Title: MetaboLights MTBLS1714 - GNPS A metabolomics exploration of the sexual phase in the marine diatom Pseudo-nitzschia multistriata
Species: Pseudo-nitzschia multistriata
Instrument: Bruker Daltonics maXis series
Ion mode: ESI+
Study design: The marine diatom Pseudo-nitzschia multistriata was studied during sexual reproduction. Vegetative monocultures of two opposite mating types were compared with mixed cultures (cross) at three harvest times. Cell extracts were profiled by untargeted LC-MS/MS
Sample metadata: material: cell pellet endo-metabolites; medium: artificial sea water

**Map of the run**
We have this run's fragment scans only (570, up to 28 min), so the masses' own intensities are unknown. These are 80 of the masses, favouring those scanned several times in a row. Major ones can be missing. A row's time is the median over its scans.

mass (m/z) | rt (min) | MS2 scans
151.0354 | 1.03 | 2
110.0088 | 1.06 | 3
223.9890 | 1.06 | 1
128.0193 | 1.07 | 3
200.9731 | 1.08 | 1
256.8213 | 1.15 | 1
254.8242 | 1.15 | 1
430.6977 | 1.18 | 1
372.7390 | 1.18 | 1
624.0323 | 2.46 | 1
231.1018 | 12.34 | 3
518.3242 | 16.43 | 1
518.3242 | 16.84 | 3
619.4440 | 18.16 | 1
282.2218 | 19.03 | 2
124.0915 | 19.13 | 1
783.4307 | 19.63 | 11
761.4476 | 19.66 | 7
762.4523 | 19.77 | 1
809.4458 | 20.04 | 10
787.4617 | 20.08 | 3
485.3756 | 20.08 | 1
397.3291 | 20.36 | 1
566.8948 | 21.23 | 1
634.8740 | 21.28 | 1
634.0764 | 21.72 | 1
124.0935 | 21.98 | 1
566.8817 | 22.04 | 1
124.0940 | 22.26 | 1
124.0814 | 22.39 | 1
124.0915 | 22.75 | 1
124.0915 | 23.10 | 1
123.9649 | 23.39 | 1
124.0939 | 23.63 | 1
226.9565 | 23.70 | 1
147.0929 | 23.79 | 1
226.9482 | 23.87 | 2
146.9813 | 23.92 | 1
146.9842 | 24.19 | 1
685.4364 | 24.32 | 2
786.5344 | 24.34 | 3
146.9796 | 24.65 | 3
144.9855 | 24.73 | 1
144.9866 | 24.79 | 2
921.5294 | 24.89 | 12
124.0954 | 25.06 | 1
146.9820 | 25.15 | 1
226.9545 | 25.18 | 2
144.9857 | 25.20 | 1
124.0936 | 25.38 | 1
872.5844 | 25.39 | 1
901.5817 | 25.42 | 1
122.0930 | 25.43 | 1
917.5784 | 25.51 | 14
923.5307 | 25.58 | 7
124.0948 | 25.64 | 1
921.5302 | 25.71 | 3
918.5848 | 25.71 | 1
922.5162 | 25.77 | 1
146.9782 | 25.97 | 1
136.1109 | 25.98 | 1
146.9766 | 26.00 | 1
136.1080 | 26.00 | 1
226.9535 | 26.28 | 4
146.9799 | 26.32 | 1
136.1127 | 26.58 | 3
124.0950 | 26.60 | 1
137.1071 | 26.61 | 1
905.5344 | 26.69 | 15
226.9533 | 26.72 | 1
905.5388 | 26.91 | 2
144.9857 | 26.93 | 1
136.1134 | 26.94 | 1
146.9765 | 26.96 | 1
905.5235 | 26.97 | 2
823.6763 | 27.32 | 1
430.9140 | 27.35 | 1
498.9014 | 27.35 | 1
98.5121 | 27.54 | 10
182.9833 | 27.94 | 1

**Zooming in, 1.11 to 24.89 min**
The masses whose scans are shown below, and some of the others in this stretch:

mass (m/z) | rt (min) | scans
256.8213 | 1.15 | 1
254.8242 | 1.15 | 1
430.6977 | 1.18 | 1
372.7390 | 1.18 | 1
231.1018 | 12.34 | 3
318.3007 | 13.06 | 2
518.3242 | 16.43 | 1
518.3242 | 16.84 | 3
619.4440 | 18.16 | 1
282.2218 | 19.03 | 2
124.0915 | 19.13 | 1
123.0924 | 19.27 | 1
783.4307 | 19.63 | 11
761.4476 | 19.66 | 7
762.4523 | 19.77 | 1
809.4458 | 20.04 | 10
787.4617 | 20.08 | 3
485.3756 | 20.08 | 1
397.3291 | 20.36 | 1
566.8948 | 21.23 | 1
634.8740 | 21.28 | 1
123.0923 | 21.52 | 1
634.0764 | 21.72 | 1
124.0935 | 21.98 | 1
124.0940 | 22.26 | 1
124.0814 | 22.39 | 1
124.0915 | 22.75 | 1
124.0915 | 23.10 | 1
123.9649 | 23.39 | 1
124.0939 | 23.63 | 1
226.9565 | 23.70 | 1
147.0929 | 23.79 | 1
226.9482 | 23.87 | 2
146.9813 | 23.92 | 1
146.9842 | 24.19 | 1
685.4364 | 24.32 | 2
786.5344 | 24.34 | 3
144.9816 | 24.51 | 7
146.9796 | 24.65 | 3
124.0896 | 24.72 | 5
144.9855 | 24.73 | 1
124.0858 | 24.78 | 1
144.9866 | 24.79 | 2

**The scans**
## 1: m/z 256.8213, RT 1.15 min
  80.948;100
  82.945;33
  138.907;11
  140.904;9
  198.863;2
Likely inorganic or metal-containing ion. Estimated probability 0.80.

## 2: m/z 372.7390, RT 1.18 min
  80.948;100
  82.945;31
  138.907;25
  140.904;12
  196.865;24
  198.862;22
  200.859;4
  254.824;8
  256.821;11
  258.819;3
Likely inorganic or metal-containing ion. Estimated probability 0.80.

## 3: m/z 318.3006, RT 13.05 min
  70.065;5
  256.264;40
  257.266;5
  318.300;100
The ion is C18H40NO3+. Estimated probability 0.99.
Chance of each structure for C18H39NO3 [M+H]+: N,N-bis(3-hydroxypropyl)dodecan-1-amine oxide, CCCCCCCCCCCC[N+]([O-])(CCCO)CCCO, p=0.21; 1-[1-[dodecyl(2-hydroxyethyl)amino]ethoxy]ethanol, CCCCCCCCCCCCN(CCO)C(C)OC(C)O, p=0.03; none of these, p=0.76
Peaks: 70.065 C4H8N+; 256.264 C16H34NO+ loss of C2H6O2; 318.300 precursor

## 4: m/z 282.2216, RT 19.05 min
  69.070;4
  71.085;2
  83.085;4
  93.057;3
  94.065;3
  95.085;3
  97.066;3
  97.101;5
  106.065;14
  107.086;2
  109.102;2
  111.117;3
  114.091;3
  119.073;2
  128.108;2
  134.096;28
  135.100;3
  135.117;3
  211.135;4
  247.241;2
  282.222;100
C20H28N+; most likely C20H27N as [M+H]+. No structure assigned. Estimated probability 0.99.
Peaks: 69.070 C5H9+; 71.085 C5H11+; 83.085 C6H11+; 94.065 C6H8N+; 95.085 C7H11+; 97.101 C7H13+; 106.065 C7H8N+; 107.086 C8H11+; 109.102 C8H13+; 111.117 C8H15+; 134.096 C9H12N+; 135.117 C10H15+; 282.222 precursor

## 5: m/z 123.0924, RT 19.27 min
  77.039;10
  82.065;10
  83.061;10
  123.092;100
The ion is C7H11N2+. Estimated probability 0.91.
Peaks: 77.039 C6H5+ loss of CH6N2; 82.065 C5H8N+ loss of C2H3N; 83.061 C4H7N2+ loss of C3H4; 123.092 precursor

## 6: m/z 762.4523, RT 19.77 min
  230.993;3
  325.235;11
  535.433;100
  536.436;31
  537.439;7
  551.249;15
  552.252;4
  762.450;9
A weak lead: SQDG 28:0, C37H70O12S, [M+Na]+. What was isolated is the M+1 isotope of that ion. Estimated probability 0.61.

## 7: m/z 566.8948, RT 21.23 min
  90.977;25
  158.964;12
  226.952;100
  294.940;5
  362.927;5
Likely inorganic or metal-containing ion. Estimated probability 0.80.

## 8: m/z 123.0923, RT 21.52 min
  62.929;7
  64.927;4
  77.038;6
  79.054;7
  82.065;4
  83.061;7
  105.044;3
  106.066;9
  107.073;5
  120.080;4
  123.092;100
The ion is C7H11N2+. Estimated probability 0.91.
Peaks: 77.038 C6H5+ loss of CH6N2; 79.054 C6H7+ loss of CH4N2; 82.065 C5H8N+ loss of C2H3N; 83.061 C4H7N2+ loss of C3H4; 106.066 C7H8N+ loss of NH3; 107.073 C7H9N+•; 123.092 precursor

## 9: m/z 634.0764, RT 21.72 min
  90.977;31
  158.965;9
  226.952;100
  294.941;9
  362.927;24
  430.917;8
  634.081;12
Likely inorganic or metal-containing ion. Estimated probability 0.80.

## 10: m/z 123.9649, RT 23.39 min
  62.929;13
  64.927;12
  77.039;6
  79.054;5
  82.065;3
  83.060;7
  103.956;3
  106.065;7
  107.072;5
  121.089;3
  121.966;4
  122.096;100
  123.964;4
Unknown.

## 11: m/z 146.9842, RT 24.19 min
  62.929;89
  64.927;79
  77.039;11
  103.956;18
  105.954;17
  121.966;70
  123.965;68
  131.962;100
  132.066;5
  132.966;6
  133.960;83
Likely inorganic or metal-containing ion. Estimated probability 0.80.

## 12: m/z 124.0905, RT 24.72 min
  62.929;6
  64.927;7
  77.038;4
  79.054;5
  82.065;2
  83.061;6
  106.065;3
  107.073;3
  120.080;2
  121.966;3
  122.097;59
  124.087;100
Unknown.

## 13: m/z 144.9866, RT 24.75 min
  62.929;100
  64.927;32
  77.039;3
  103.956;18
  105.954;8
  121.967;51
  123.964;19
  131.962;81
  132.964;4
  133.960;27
Likely inorganic or metal-containing ion. Estimated probability 0.80.

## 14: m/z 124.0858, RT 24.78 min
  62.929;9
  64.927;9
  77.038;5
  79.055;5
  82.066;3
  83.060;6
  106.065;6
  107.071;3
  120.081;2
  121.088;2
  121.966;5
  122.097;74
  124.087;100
Fragments with one fitting formula: 83.060 C4H7N2+, 79.055 C6H7+, 77.038 C6H5+.

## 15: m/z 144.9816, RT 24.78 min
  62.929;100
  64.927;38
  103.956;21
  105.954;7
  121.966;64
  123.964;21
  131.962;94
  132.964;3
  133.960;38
Likely inorganic or metal-containing ion. Estimated probability 0.80.

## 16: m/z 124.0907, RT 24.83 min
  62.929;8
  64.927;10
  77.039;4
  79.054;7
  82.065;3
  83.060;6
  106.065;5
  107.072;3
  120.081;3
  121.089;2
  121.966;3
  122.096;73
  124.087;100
No annotation.

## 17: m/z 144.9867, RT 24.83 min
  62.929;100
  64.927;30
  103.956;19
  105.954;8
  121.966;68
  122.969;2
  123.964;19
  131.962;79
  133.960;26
Likely inorganic or metal-containing ion. Estimated probability 0.80.

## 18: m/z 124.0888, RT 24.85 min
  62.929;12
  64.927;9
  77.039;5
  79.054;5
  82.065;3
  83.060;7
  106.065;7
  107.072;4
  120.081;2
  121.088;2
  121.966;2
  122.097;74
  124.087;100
Fragments with one fitting formula: 79.054 C6H7+, 77.039 C6H5+.

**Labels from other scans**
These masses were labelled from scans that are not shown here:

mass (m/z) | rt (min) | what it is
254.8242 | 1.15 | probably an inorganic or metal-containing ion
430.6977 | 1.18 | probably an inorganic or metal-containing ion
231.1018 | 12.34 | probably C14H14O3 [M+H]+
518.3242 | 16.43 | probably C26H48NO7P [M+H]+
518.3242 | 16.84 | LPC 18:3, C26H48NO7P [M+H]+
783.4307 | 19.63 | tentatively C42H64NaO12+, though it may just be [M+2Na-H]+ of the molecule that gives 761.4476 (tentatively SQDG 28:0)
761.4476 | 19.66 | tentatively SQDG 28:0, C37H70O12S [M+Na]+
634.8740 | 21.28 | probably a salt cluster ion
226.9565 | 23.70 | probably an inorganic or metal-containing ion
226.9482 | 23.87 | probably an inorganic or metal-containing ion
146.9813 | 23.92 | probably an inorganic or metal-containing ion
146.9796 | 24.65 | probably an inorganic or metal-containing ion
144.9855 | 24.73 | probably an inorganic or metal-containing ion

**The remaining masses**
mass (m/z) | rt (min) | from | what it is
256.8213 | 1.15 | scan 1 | probably an inorganic or metal-containing ion
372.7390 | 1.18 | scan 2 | probably an inorganic or metal-containing ion
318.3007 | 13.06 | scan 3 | C18H40NO3+
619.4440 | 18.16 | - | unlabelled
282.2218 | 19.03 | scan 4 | probably C20H27N [M+H]+
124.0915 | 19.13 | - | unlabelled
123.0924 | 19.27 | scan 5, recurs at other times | C7H11N2+ (perhaps background, or a peak's tail)
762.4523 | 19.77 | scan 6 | perhaps an isotope peak of C37H70NaO12S+
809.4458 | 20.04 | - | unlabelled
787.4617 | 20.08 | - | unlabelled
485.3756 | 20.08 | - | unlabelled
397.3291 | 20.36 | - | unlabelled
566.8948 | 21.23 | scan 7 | probably an inorganic or metal-containing ion
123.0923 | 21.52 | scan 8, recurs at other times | C7H11N2+ (perhaps background, or a peak's tail)
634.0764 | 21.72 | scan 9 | probably an inorganic or metal-containing ion
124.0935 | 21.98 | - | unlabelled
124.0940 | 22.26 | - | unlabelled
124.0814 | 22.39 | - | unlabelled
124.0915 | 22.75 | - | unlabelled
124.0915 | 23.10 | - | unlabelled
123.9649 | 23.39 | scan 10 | unlabelled
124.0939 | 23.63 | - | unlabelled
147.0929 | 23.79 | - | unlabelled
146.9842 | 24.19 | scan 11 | probably an inorganic or metal-containing ion
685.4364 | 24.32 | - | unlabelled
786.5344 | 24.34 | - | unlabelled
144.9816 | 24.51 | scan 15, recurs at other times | probably an inorganic or metal-containing ion (perhaps background, or a peak's tail)
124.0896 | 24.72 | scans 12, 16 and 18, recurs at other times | unlabelled (perhaps background, or a peak's tail)
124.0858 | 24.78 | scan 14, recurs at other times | unlabelled (perhaps background, or a peak's tail)
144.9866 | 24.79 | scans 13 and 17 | probably an inorganic or metal-containing ion